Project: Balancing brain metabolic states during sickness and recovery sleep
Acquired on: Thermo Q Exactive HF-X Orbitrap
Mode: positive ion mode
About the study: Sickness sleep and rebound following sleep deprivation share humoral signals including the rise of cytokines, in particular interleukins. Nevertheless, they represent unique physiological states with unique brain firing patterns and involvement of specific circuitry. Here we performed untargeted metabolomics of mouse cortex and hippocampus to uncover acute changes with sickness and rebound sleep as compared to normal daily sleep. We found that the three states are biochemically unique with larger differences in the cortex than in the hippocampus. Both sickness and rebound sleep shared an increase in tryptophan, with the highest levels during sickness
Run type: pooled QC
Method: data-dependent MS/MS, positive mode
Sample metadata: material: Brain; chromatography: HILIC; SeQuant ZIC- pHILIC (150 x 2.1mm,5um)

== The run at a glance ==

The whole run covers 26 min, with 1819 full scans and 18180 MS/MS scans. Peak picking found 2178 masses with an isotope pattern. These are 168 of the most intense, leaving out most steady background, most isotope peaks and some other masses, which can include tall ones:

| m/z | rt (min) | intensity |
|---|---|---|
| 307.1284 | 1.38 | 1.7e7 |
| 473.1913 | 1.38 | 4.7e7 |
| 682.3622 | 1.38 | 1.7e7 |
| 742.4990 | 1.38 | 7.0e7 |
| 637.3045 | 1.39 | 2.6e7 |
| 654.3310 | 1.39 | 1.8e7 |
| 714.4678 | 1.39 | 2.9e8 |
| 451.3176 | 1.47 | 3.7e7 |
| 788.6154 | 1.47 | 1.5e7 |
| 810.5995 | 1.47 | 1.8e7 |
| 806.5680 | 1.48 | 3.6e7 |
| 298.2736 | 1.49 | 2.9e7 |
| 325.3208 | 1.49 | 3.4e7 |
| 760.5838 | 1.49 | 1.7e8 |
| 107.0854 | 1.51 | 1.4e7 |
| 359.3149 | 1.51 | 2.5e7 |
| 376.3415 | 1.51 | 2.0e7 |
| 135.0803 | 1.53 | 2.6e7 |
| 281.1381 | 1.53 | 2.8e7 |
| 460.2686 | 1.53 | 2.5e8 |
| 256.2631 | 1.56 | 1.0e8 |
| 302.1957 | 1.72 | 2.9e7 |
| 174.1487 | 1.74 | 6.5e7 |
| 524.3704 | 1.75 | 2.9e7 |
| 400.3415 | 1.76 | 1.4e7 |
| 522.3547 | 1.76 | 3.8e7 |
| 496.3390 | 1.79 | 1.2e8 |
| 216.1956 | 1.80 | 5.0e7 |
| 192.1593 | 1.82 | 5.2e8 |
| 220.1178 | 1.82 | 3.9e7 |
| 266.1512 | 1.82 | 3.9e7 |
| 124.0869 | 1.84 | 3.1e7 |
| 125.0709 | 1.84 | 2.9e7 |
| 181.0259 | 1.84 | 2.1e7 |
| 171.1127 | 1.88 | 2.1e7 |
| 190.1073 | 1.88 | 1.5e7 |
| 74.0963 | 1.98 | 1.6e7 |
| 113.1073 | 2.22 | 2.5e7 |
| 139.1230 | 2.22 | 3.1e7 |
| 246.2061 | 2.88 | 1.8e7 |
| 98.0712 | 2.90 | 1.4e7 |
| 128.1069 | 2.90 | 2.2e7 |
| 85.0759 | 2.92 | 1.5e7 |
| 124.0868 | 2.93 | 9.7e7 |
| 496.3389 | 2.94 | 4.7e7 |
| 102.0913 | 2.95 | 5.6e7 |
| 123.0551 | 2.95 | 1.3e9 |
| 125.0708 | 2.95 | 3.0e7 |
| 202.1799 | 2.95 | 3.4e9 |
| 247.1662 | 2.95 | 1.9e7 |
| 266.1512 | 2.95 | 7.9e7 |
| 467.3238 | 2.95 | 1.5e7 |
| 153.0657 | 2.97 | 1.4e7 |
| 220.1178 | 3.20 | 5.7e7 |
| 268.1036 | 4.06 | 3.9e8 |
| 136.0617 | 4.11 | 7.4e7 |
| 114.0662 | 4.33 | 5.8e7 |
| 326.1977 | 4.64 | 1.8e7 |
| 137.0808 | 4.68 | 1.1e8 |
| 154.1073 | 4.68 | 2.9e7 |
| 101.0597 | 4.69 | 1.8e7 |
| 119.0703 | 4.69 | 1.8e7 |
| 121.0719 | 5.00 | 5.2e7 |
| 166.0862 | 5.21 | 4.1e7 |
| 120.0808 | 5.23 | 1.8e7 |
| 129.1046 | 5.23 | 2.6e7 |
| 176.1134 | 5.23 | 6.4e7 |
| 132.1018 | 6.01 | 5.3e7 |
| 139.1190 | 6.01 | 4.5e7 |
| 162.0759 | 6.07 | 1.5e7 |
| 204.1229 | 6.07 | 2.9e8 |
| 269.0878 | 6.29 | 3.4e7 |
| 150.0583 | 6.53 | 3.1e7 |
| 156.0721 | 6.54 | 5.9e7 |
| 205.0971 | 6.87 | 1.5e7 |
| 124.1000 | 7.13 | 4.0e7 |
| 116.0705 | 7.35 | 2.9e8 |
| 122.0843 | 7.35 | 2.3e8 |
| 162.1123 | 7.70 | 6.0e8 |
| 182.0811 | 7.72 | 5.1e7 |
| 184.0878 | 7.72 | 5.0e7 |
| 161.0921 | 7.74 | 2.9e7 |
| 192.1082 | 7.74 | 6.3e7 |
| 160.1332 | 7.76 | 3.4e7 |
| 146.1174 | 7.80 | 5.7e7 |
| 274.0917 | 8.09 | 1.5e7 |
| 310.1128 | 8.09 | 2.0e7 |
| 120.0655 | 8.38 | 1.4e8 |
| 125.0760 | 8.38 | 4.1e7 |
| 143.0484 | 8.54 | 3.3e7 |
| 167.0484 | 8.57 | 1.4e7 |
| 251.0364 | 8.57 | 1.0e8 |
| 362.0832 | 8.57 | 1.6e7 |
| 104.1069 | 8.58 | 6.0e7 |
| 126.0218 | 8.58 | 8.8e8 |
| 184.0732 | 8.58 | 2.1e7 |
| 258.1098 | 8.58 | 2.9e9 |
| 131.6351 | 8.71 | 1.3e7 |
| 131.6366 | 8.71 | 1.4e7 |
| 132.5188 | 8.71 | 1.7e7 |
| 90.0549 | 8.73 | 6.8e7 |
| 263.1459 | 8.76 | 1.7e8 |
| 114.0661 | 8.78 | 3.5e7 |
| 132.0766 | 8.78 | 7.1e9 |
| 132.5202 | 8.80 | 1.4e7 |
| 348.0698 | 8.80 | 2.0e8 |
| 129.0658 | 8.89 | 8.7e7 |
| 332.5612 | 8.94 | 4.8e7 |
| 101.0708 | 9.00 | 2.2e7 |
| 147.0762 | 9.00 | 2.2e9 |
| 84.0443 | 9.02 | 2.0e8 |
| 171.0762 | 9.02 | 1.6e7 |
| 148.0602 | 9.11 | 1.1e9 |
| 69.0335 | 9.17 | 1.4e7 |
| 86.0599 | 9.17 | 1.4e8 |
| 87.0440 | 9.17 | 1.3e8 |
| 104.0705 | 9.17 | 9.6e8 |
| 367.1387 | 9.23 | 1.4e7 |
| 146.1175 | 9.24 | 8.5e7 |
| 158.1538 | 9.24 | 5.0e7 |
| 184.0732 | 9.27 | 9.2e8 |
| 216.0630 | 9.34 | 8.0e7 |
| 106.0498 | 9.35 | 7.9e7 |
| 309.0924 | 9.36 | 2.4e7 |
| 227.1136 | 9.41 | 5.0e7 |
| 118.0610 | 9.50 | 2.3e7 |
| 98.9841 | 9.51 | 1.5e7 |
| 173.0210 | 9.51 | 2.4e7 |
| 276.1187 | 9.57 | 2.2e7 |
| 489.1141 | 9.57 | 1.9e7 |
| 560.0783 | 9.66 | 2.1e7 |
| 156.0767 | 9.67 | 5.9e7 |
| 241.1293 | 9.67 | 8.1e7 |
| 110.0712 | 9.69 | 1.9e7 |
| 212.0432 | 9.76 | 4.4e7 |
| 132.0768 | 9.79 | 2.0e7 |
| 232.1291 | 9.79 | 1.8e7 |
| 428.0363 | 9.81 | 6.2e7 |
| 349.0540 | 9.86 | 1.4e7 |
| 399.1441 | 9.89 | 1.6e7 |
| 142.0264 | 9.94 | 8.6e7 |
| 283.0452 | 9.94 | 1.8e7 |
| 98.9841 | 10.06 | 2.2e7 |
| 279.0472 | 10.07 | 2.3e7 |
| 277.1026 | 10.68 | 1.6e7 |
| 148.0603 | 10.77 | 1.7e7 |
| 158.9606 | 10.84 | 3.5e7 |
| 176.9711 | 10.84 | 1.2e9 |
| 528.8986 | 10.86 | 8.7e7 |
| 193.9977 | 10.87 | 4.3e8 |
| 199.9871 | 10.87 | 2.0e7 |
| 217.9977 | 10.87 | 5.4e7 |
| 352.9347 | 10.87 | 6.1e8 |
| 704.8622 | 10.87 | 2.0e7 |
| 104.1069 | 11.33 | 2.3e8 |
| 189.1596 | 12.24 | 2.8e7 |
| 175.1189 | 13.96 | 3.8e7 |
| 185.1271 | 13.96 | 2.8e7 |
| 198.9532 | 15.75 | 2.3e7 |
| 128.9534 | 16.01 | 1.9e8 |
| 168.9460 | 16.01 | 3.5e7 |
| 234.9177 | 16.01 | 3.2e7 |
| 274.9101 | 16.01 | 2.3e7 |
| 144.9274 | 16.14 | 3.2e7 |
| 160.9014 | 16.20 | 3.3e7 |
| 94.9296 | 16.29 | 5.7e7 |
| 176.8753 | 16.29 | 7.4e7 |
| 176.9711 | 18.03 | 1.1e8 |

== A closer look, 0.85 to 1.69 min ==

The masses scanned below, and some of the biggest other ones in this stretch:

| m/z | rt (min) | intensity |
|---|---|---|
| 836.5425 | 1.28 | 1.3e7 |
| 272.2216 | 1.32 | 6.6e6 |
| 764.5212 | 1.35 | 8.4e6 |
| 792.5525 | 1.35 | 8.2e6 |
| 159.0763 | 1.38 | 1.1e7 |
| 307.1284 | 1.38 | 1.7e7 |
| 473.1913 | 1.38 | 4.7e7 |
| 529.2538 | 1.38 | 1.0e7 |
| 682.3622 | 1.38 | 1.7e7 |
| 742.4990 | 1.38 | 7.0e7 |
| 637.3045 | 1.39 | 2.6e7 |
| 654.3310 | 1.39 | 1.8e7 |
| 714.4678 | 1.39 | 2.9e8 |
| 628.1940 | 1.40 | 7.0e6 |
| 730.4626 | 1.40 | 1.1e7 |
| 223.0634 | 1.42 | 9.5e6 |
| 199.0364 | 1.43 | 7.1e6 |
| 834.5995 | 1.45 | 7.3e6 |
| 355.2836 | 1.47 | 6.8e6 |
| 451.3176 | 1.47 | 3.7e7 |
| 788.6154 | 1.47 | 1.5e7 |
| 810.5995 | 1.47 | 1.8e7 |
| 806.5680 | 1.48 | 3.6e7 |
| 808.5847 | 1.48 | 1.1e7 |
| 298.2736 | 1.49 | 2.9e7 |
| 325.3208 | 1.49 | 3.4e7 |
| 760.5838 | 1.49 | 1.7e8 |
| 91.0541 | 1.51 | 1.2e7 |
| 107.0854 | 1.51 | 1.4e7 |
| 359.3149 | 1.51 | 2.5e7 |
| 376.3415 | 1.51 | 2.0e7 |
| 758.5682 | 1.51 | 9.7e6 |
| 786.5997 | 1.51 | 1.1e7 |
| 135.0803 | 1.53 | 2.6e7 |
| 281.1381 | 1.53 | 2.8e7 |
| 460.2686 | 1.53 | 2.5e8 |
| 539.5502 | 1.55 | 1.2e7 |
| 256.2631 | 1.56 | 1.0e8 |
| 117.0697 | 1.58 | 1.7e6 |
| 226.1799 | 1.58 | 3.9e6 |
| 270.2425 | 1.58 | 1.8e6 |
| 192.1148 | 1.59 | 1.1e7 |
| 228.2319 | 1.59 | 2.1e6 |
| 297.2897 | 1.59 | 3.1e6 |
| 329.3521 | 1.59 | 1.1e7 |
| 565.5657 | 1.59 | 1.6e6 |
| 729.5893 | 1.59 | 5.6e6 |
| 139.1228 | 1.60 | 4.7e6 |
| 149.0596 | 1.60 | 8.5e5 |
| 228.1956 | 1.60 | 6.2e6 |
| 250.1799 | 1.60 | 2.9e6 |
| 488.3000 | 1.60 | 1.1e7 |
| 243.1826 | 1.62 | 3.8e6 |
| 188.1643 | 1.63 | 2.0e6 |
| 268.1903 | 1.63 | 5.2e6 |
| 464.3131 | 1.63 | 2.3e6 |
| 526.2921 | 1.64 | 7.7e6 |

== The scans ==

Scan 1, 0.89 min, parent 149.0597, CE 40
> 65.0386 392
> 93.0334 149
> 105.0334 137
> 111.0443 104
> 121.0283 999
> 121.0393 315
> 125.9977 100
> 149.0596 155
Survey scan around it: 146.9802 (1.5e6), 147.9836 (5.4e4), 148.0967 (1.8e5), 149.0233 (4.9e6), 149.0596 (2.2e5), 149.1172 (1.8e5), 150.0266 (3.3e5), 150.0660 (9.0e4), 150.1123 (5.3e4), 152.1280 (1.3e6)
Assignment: Losses from the precursor: C2H4 to 121.0283. Low-mass fragments fit 93.0334 C6H5O+, 65.0386 C5H5+. No confident formula. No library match. The spectrum may be mixed.

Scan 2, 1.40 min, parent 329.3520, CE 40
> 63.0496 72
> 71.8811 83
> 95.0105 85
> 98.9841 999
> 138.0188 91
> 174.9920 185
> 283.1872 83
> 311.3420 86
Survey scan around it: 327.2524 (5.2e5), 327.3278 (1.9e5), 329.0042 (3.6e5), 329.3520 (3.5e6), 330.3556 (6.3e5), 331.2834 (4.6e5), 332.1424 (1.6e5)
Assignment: Ion formula probably C20H45N2O+. This ion alone may not settle the call. Some main peaks are unassigned, so the spectrum may be mixed.

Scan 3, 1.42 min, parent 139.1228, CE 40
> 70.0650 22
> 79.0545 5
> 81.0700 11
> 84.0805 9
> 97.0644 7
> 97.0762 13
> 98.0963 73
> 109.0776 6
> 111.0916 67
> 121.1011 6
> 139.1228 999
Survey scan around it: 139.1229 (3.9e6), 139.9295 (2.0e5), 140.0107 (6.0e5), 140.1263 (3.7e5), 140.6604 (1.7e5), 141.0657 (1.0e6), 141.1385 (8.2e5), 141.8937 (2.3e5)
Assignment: Ion formula C8H15N2+; adduct and structure open.
Peak formulas, by exact mass: 139.1228 = C8H15N2+ (precursor); 111.0916 = C6H11N2+ (C2H4 lost); 98.0963 = C6H12N+ (C2H3N lost); 97.0762 = C5H9N2+ (C3H6 lost); 84.0805 = C5H10N+ (C3H5N lost); 81.0700 = C6H9+ (C2H6N2 lost); 79.0545 = C6H7+ (C2H8N2 lost); 70.0650 = C4H8N+ (C4H7N lost)

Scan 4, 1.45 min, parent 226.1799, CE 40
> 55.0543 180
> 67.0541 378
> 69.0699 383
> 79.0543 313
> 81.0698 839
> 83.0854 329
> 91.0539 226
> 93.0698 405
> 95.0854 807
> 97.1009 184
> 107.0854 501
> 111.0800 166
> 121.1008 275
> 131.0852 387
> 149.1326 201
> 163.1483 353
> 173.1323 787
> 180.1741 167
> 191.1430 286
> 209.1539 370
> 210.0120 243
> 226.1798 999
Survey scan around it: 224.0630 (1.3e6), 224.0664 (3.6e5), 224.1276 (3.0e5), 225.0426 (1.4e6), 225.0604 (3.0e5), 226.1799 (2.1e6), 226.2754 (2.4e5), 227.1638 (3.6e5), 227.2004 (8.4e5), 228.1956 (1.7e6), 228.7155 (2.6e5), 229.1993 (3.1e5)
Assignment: Level 3: related to the [M+H-H2O]+ ion of Brassylic acid, O=C(O)CCCCCCCCCCCC(=O)O, with +HN -O (-0.9840 Da). That gives C13H24NO2+. The formula is firmer than the structure.
Peak formulas, by exact mass: 226.1798 = C13H24NO2+ (precursor); 209.1539 = C13H21O2+ (NH3 lost); 191.1430 = C13H19O+ (H2O + NH3 lost); 180.1741 = C12H22N+ (CH2O2 lost); 173.1323 = C13H17+ (2 H2O + NH3 lost); 163.1483 = C12H19+ (CH5NO2 lost); 149.1326 = C11H17+ (C2H7NO2 lost); 131.0852 = C10H11+; 121.1008 = C9H13+ (C4H11NO2 lost); 111.0800 = C7H11O+ (C6H13NO lost); 107.0854 = C8H11+ (C5H13NO2 lost); 97.1009 = C7H13+ (C6H11NO2 lost); 95.0854 = C7H11+ (C6H13NO2 lost); 93.0698 = C7H9+ (C6H15NO2 lost); 91.0539 = C7H7+; 83.0854 = C6H11+ (C7H13NO2 lost); 81.0698 = C6H9+ (C7H15NO2 lost); 79.0543 = C6H7+ (C7H17NO2 lost)

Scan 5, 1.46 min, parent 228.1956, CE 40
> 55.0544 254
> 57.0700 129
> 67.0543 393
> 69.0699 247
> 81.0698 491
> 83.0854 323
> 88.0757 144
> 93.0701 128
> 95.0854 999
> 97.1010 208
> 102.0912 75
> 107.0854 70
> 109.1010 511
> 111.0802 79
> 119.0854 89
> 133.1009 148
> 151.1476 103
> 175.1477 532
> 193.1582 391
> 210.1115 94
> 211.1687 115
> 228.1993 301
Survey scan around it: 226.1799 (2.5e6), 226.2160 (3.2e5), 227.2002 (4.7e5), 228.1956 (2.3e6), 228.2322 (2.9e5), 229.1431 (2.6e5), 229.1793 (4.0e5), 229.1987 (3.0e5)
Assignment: Ion formula C13H26NO2+; adduct and structure open. Class: Fatty Acyls.
Peak formulas, by exact mass: 211.1687 = C13H23O2+ (NH3 lost); 193.1582 = C13H21O+ (H2O + NH3 lost); 175.1477 = C13H19+ (2 H2O + NH3 lost); 151.1476 = C11H19+ (C2H7NO2 lost); 133.1009 = C10H13+; 119.0854 = C9H11+; 111.0802 = C7H11O+ (C6H15NO lost); 109.1010 = C8H13+ (C5H13NO2 lost); 107.0854 = C8H11+; 102.0912 = C5H12NO+ (C8H14O lost); 97.1010 = C7H13+ (C6H13NO2 lost); 95.0854 = C7H11+ (C6H15NO2 lost); 93.0701 = C7H9+; 88.0757 = C4H10NO+ (C9H16O lost); 83.0854 = C6H11+ (C7H15NO2 lost); 81.0698 = C6H9+ (C7H17NO2 lost); 69.0699 = C5H9+ (C8H17NO2 lost); 67.0543 = C5H7+ (C8H19NO2 lost); 57.0700 = C4H9+ (C9H17NO2 lost); 55.0544 = C4H7+ (C9H19NO2 lost)

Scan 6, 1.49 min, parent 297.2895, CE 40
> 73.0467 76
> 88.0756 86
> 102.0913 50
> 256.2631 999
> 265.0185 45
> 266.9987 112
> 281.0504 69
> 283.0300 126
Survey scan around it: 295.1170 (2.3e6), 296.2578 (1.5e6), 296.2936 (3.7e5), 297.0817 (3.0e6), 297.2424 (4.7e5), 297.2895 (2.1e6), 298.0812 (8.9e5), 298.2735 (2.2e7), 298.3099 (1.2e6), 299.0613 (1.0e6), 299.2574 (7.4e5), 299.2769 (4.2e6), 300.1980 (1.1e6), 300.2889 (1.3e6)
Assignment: Ion formula probably C18H37N2O+. The spectrum may be mixed.
Peak formulas, by exact mass: 256.2631 = C16H34NO+ (C2H3N lost); 102.0913 = C5H12NO+ (C13H25N lost); 88.0756 = C4H10NO+

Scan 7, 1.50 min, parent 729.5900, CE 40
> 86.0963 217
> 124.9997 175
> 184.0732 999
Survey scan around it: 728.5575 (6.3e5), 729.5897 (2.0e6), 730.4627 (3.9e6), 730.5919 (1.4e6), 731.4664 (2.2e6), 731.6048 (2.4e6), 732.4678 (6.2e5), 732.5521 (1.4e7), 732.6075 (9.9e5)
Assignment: [M+H]+ of SM 36:2;O2, C41H81N2O6P (rule-based lipid annotation). Sum composition; the individual chains are not resolved.
Peak formulas, by exact mass: 184.0732 = C5H15NO4P+; 124.9997 = C2H6O4P+; 86.0963 = C5H12N+

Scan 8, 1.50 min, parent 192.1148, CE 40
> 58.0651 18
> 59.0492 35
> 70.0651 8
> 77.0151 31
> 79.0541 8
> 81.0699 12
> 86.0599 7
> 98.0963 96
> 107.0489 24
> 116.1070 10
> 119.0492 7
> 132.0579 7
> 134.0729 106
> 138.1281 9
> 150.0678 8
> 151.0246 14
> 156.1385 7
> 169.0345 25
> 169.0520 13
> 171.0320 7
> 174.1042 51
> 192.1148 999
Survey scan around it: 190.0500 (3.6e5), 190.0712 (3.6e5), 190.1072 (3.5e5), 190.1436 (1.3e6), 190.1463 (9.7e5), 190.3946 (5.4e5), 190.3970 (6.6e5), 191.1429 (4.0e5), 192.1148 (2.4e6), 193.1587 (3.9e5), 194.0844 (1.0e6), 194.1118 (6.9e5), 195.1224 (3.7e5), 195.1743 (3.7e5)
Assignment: Ion C9H19ClNO+, likely [M+H]+ of C9H18ClNO; structure open. Class: Oxazinanes.
Peak formulas, by exact mass: 192.1148 = C9H19ClNO+ (precursor); 174.1042 = C9H17ClN+ (H2O lost); 156.1385 = C9H18NO+ (HCl lost); 150.0678 = C6H13ClNO+ (C3H6 lost); 138.1281 = C9H16N+; 134.0729 = C6H13ClN+ (C3H6O lost); 132.0579 = C6H11ClN+ (C3H8O lost); 116.1070 = C6H14NO+ (C3H5Cl lost); 98.0963 = C6H12N+ (C3H7ClO lost); 86.0599 = C4H8NO+ (C5H11Cl lost); 81.0699 = C6H9+; 79.0541 = C6H7+; 77.0151 = C3H6Cl+ (C6H13NO lost); 70.0651 = C4H8N+ (C5H11ClO lost); 59.0492 = C3H7O+ (C6H12ClN lost); 58.0651 = C3H8N+ (C6H11ClO lost)
Chance of each structure for C9H18ClNO [M+H]+: 4-(3-chloropropyl)-2,6-dimethylmorpholine, CC1CN(CCCCl)CC(C)O1: 0.21; CC(Cl)CN1CC(C)OC(C)C1 (in silico): 0.05; something else: 0.74

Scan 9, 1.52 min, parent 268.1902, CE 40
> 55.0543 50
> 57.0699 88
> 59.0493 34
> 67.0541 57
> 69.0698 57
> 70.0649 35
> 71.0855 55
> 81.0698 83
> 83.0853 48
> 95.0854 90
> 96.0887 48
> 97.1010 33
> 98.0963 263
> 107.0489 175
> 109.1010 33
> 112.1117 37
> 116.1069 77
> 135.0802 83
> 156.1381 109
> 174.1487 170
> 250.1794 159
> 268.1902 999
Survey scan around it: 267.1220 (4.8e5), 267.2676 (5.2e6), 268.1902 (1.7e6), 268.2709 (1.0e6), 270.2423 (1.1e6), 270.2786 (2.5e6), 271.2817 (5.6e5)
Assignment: Ion formula C15H26NO3+; adduct and structure open. Class: Phenol ethers.
Peak formulas, by exact mass: 268.1902 = C15H26NO3+ (precursor); 250.1794 = C15H24NO2+ (H2O lost); 174.1487 = C9H20NO2+ (C6H6O lost); 156.1381 = C9H18NO+ (C6H8O2 lost); 135.0802 = C9H11O+ (C6H15NO2 lost); 116.1069 = C6H14NO+ (C9H12O2 lost); 112.1117 = C7H14N+ (C8H12O3 lost); 109.1010 = C8H13+ (C7H13NO3 lost); 107.0489 = C7H7O+ (C8H19NO2 lost); 98.0963 = C6H12N+ (C9H14O3 lost); 97.1010 = C7H13+ (C8H13NO3 lost); 95.0854 = C7H11+ (C8H15NO3 lost); 83.0853 = C6H11+ (C9H15NO3 lost); 81.0698 = C6H9+ (C9H17NO3 lost); 71.0855 = C5H11+ (C10H15NO3 lost); 70.0649 = C4H8N+ (C11H18O3 lost); 69.0698 = C5H9+ (C10H17NO3 lost); 67.0541 = C5H7+; 59.0493 = C3H7O+; 57.0699 = C4H9+; 55.0543 = C4H7+

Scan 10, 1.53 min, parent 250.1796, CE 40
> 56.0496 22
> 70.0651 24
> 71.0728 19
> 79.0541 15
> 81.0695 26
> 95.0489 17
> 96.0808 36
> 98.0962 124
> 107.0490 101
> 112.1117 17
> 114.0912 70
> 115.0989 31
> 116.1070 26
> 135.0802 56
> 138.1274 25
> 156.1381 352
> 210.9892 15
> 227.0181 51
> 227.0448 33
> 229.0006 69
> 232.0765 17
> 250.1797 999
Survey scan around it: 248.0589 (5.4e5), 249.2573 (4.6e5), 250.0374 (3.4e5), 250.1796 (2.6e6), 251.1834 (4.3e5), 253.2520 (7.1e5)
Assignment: Ion C15H24NO2+, likely [M+H]+ of C15H23NO2; structure open. Class: Phenol ethers.
Peak formulas, by exact mass: 250.1797 = C15H24NO2+ (precursor); 156.1381 = C9H18NO+ (C6H6O lost); 138.1274 = C9H16N+ (C6H8O2 lost); 135.0802 = C9H11O+ (C6H13NO lost); 116.1070 = C6H14NO+ (C9H10O lost); 114.0912 = C6H12NO+ (C9H12O lost); 112.1117 = C7H14N+ (C8H10O2 lost); 107.0490 = C7H7O+ (C8H17NO lost); 98.0962 = C6H12N+ (C9H12O2 lost); 96.0808 = C6H10N+ (C9H14O2 lost); 95.0489 = C6H7O+ (C9H17NO lost); 81.0695 = C6H9+ (C9H15NO2 lost); 79.0541 = C6H7+ (C9H17NO2 lost); 70.0651 = C4H8N+ (C11H16O2 lost); 56.0496 = C3H6N+ (C12H18O2 lost)
Chance of each structure for C15H23NO2 [M+H]+: CC(CN1CC(C)OC(C)C1)Oc1ccccc1 (in silico): 0.11; something else: 0.89

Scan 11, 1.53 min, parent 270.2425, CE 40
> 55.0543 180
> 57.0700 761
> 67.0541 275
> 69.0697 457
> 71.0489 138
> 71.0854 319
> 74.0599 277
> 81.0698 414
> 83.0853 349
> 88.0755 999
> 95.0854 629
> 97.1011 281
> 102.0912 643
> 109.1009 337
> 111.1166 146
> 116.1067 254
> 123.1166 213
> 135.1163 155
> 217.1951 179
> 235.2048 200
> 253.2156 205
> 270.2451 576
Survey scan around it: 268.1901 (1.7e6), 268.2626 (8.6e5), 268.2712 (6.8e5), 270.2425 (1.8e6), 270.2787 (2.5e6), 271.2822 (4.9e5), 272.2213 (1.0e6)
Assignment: Ion formula C16H32NO2+; adduct and structure open.
Peak formulas, by exact mass: 270.2451 = C16H32NO2+ (precursor); 253.2156 = C16H29O2+ (NH3 lost); 235.2048 = C16H27O+ (H2O + NH3 lost); 217.1951 = C16H25+ (2 H2O + NH3 lost); 135.1163 = C10H15+; 123.1166 = C9H15+ (C7H17NO2 lost); 111.1166 = C8H15+ (C8H17NO2 lost); 109.1009 = C8H13+ (C8H19NO2 lost); 97.1011 = C7H13+ (C9H19NO2 lost); 95.0854 = C7H11+ (C9H21NO2 lost); 83.0853 = C6H11+ (C10H21NO2 lost); 81.0698 = C6H9+ (C10H23NO2 lost); 71.0854 = C5H11+ (C11H21NO2 lost); 71.0489 = C4H7O+ (C12H25NO lost); 69.0697 = C5H9+; 67.0541 = C5H7+; 57.0700 = C4H9+; 55.0543 = C4H7+

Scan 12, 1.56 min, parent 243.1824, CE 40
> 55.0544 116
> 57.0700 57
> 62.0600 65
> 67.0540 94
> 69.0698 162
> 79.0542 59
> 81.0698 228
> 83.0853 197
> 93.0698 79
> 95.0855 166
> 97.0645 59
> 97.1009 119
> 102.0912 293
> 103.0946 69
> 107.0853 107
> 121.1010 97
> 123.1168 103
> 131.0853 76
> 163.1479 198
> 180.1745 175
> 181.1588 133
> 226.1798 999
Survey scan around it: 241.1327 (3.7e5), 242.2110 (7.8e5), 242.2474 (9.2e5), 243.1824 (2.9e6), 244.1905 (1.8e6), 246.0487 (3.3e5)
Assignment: Low-mass fragments fit 163.1479 C12H19+, 123.1168 C9H15+, 121.1010 C9H13+, 107.0853 C8H11+, 102.0912 C5H12NO+, 97.1009 C7H13+, 95.0855 C7H11+, 93.0698 C7H9+, 83.0853 C6H11+, 81.0698 C6H9+, 79.0542 C6H7+, 69.0698 C5H9+, 67.0540 C5H7+, 62.0600 C2H8NO+, 57.0700 C4H9+, 55.0544 C4H7+. No confident formula. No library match.

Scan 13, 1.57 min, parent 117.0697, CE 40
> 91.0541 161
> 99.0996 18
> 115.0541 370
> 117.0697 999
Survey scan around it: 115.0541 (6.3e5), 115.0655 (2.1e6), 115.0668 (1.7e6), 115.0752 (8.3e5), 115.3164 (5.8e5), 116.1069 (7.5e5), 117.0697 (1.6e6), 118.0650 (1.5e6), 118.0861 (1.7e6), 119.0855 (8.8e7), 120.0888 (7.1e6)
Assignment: Ion formula C9H9+; adduct and structure open.

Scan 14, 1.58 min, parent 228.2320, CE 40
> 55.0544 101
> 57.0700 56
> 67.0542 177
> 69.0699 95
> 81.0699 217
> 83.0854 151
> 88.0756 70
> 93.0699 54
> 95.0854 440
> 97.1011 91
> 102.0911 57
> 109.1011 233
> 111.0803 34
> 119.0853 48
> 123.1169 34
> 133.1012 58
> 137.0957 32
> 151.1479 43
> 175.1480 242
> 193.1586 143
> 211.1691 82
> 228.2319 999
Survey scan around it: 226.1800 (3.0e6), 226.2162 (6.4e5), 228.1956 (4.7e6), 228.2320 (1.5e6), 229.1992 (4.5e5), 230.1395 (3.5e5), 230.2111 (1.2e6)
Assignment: Ion C14H30NO+, likely [M+H]+ of C14H29NO; structure open.
Peak formulas, by exact mass: 228.2319 = C14H30NO+ (precursor); 151.1479 = C11H19+; 123.1169 = C9H15+; 111.0803 = C7H11O+; 109.1011 = C8H13+; 102.0911 = C5H12NO+ (C9H18 lost); 97.1011 = C7H13+ (C7H17NO lost); 95.0854 = C7H11+; 93.0699 = C7H9+; 88.0756 = C4H10NO+ (C10H20 lost); 83.0854 = C6H11+ (C8H19NO lost); 81.0699 = C6H9+; 69.0699 = C5H9+ (C9H21NO lost); 67.0542 = C5H7+; 57.0700 = C4H9+ (C10H21NO lost); 55.0544 = C4H7+ (C10H23NO lost)
Chance of each structure for C14H29NO [M+H]+: 2-aminotetradec-3-en-1-ol, CCCCCCCCCCC=CC(N)CO: 0.14; something else: 0.86

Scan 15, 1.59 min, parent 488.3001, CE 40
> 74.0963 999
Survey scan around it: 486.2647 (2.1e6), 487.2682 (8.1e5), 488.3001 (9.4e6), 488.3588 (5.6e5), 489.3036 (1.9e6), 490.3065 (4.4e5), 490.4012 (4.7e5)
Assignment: Low-mass fragments fit 74.0963 C4H12N+. Candidate ion formulas, none certain: C28H42NO6+, score 0.86. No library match.

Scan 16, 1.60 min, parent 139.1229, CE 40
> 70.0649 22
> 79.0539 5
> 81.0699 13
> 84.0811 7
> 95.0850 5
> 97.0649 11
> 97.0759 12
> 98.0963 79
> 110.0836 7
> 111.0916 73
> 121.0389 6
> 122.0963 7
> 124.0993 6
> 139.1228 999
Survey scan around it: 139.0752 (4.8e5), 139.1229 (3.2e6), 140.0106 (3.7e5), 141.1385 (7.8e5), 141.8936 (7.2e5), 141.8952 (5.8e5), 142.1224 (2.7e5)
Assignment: Ion formula C8H15N2+; adduct and structure open.
Peak formulas, by exact mass: 139.1228 = C8H15N2+ (precursor); 122.0963 = C8H12N+ (NH3 lost); 111.0916 = C6H11N2+ (C2H4 lost); 98.0963 = C6H12N+ (C2H3N lost); 97.0759 = C5H9N2+ (C3H6 lost); 95.0850 = C7H11+ (CH4N2 lost); 84.0811 = C5H10N+ (C3H5N lost); 81.0699 = C6H9+ (C2H6N2 lost); 79.0539 = C6H7+ (C2H8N2 lost); 70.0649 = C4H8N+ (C4H7N lost)

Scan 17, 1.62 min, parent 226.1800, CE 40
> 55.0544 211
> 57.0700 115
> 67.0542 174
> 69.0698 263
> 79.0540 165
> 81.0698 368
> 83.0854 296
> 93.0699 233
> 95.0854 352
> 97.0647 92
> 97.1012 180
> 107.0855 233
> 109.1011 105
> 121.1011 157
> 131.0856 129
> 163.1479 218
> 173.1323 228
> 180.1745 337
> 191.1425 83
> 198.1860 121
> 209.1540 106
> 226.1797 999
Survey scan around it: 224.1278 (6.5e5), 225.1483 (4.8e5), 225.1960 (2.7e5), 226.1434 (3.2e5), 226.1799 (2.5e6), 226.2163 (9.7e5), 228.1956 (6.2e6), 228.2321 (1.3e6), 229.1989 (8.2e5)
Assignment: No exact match. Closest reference: FA 13:1;O2 ([M+H-H2O]+ 227.1642), shifted by -0.9840 (+HN -O). That gives C13H24NO2+. Suggests O replaced by NH (such as acid to amide). The scaffold is a hypothesis.
Peak formulas, by exact mass: 226.1797 = C13H24NO2+ (precursor); 180.1745 = C12H22N+ (CH2O2 lost); 163.1479 = C12H19+ (CH5NO2 lost); 121.1011 = C9H13+ (C4H11NO2 lost); 109.1011 = C8H13+ (C5H11NO2 lost); 107.0855 = C8H11+ (C5H13NO2 lost); 97.1012 = C7H13+ (C6H11NO2 lost); 97.0647 = C6H9O+ (C7H15NO lost); 95.0854 = C7H11+ (C6H13NO2 lost); 93.0699 = C7H9+ (C6H15NO2 lost); 83.0854 = C6H11+ (C7H13NO2 lost); 81.0698 = C6H9+ (C7H15NO2 lost); 79.0540 = C6H7+ (C7H17NO2 lost); 69.0698 = C5H9+ (C8H15NO2 lost); 67.0542 = C5H7+ (C8H17NO2 lost); 57.0700 = C4H9+ (C9H15NO2 lost); 55.0544 = C4H7+ (C9H17NO2 lost)

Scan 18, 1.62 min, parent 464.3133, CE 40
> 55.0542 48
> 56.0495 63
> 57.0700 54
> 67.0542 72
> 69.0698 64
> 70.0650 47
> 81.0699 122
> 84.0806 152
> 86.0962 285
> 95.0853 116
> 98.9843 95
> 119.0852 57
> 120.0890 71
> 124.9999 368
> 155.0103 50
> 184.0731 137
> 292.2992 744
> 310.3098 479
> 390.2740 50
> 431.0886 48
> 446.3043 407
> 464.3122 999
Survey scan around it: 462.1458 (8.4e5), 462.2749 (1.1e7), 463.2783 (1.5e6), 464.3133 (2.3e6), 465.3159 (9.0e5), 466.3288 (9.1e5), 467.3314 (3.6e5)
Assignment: [M+H]+ of LPE O-18:2, C23H46NO6P.
Peak formulas, by exact mass: 464.3122 = C23H47NO6P+ (precursor); 310.3098 = C20H40NO+ (C3H7O5P lost); 292.2992 = C20H38N+ (C3H9O6P lost); 184.0731 = C5H15NO4P+; 155.0103 = C3H8O5P+; 124.9999 = C2H6O4P+; 119.0852 = C9H11+; 98.9843 = H4O4P+; 95.0853 = C7H11+; 86.0962 = C5H12N+; 84.0806 = C5H10N+; 81.0699 = C6H9+; 70.0650 = C4H8N+; 69.0698 = C5H9+; 67.0542 = C5H7+; 57.0700 = C4H9+; 56.0495 = C3H6N+; 55.0542 = C4H7+

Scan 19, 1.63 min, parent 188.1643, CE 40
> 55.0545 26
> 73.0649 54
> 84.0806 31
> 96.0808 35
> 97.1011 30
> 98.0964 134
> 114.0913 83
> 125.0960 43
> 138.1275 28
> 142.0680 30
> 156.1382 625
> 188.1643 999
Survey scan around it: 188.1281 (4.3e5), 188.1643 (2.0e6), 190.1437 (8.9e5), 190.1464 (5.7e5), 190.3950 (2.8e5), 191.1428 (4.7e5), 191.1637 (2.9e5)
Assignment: Ion C10H22NO2+, likely [M+H]+ of C10H21NO2; structure open.
Peak formulas, by exact mass: 188.1643 = C10H22NO2+ (precursor); 156.1382 = C9H18NO+ (CH4O lost); 138.1275 = C9H16N+; 125.0960 = C8H13O+; 114.0913 = C6H12NO+ (C4H10O lost); 98.0964 = C6H12N+ (C4H10O2 lost); 97.1011 = C7H13+ (C3H9NO2 lost); 96.0808 = C6H10N+; 84.0806 = C5H10N+ (C5H12O2 lost); 73.0649 = C4H9O+ (C6H13NO lost); 55.0545 = C4H7+ (C6H15NO2 lost)

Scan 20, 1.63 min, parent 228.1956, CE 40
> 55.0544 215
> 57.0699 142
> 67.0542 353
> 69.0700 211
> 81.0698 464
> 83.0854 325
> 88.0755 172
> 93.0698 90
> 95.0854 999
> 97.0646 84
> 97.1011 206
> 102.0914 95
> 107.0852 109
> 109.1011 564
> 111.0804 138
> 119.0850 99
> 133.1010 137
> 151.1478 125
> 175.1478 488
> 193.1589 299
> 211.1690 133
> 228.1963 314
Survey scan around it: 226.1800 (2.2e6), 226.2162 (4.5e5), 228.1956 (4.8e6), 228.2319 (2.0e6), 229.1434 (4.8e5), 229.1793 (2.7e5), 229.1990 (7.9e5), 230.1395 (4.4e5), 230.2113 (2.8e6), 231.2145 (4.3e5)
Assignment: Ion formula C13H26NO2+; adduct and structure open. Class: Fatty Acyls.
Peak formulas, by exact mass: 228.1963 = C13H26NO2+ (precursor); 211.1690 = C13H23O2+ (NH3 lost); 193.1589 = C13H21O+ (H2O + NH3 lost); 175.1478 = C13H19+ (2 H2O + NH3 lost); 151.1478 = C11H19+ (C2H7NO2 lost); 133.1010 = C10H13+; 119.0850 = C9H11+; 111.0804 = C7H11O+ (C6H15NO lost); 109.1011 = C8H13+ (C5H13NO2 lost); 107.0852 = C8H11+; 102.0914 = C5H12NO+ (C8H14O lost); 97.1011 = C7H13+ (C6H13NO2 lost); 97.0646 = C6H9O+ (C7H17NO lost); 95.0854 = C7H11+ (C6H15NO2 lost); 93.0698 = C7H9+; 88.0755 = C4H10NO+ (C9H16O lost); 83.0854 = C6H11+ (C7H15NO2 lost); 81.0698 = C6H9+ (C7H17NO2 lost); 69.0700 = C5H9+ (C8H17NO2 lost); 67.0542 = C5H7+ (C8H19NO2 lost); 57.0699 = C4H9+ (C9H17NO2 lost); 55.0544 = C4H7+ (C9H19NO2 lost)

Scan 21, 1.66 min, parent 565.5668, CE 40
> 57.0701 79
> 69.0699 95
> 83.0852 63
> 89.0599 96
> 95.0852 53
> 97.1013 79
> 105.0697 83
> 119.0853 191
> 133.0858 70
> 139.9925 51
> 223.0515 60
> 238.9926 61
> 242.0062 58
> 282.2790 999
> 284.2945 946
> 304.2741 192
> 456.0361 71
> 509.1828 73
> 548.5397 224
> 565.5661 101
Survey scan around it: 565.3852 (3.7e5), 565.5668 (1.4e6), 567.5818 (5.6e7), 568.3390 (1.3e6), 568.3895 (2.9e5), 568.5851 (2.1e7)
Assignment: Ion C36H73N2O2+, likely [M+H]+ of C36H72N2O2; structure open.
Peak formulas, by exact mass: 565.5661 = C36H73N2O2+ (precursor); 548.5397 = C36H70NO2+ (NH3 lost); 284.2945 = C18H38NO+; 282.2790 = C18H36NO+; 119.0853 = C9H11+; 105.0697 = C8H9+; 97.1013 = C7H13+; 95.0852 = C7H11+; 83.0852 = C6H11+; 69.0699 = C5H9+; 57.0701 = C4H9+

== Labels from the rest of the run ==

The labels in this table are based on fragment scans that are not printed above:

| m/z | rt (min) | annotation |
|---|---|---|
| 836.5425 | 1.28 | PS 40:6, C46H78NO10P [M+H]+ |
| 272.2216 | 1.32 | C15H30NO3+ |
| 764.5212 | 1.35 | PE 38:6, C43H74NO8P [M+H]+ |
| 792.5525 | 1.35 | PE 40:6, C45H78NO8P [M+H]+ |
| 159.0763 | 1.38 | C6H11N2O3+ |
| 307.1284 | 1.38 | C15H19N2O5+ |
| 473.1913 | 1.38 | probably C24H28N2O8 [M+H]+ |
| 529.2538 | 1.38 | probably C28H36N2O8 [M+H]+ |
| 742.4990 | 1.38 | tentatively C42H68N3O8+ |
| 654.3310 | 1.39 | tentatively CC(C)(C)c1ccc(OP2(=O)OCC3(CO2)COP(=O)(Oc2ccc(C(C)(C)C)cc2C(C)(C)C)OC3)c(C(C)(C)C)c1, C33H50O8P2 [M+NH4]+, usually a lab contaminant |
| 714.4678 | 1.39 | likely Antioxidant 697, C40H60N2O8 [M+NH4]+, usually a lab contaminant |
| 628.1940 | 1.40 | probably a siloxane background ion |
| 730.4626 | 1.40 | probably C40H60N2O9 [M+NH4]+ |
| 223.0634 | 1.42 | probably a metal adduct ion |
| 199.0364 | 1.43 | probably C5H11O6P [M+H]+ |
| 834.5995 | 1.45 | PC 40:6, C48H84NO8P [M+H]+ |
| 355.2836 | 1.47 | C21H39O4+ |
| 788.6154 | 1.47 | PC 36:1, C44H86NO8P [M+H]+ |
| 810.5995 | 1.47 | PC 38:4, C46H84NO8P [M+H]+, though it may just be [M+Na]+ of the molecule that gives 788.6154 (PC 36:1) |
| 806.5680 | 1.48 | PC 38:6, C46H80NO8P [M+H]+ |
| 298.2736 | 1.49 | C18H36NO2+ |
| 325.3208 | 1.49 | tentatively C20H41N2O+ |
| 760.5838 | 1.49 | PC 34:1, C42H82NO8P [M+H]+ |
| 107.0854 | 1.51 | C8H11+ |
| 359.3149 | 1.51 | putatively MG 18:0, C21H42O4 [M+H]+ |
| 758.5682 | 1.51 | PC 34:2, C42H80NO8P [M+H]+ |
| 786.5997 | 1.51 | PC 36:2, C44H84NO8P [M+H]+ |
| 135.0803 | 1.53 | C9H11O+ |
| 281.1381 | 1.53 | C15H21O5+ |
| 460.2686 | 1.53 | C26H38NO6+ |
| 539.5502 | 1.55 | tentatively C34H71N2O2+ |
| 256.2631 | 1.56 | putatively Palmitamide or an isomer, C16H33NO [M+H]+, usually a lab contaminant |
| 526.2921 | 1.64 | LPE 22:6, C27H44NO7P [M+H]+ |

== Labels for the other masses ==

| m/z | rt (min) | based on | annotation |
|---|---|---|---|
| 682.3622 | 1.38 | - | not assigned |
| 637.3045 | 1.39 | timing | probably [M+H]+ of the molecule that gives 654.3310 (C33H50O8P2), usually a lab contaminant |
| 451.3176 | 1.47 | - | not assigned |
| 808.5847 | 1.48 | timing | probably [M+Na]+ of the molecule that gives 786.5997 (PC 36:2) |
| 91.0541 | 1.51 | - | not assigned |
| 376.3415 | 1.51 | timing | probably [M+NH4]+ of the molecule that gives 359.3149 (putatively MG 18:0) |
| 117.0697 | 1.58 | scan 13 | probably C9H9+ |
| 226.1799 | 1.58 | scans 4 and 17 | C13H24NO2+ |
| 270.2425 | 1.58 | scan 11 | C16H32NO2+ |
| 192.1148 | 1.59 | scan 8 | probably C9H18ClNO [M+H]+ |
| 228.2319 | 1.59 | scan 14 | probably C14H29NO [M+H]+ |
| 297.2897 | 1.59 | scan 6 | tentatively C18H37N2O+ (the spectrum may be mixed) |
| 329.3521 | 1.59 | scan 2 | tentatively C20H45N2O+ (the spectrum may be mixed) |
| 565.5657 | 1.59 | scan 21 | probably C36H72N2O2 [M+H]+ |
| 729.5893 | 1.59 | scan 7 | SM 36:2;O2, C41H81N2O6P [M+H]+ |
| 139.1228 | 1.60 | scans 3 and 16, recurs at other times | C8H15N2+ (perhaps background, or a peak's tail) |
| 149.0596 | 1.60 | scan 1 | not assigned |
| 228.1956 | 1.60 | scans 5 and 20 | C13H26NO2+ |
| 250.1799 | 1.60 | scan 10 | probably C15H23NO2 [M+H]+ |
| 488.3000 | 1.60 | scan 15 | not assigned |
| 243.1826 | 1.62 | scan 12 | not assigned |
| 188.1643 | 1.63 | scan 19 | probably C10H21NO2 [M+H]+ |
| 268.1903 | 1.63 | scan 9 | C15H26NO3+ |
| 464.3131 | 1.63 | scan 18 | LPE O-18:2, C23H46NO6P [M+H]+ |

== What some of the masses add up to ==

- At 1.39 min, 2 masses probably come from one molecule, tentatively CC(C)(C)c1ccc(OP2(=O)OCC3(CO2)COP(=O)(Oc2ccc(C(C)(C)C)cc2C(C)(C)C)OC3)c(C(C)(C)C)c1 (C33H50O8P2), usually a lab contaminant: 654.3310 [M+NH4]+ and 637.3045 [M+H]+.
- At 1.51 min, 2 masses probably come from one molecule, putatively MG 18:0 (C21H42O4): 359.3149 [M+H]+ and 376.3415 [M+NH4]+.
- At 1.51 min, 2 masses probably come from one molecule, PC 36:2 (C44H84NO8P): 786.5997 [M+H]+ and 808.5847 [M+Na]+.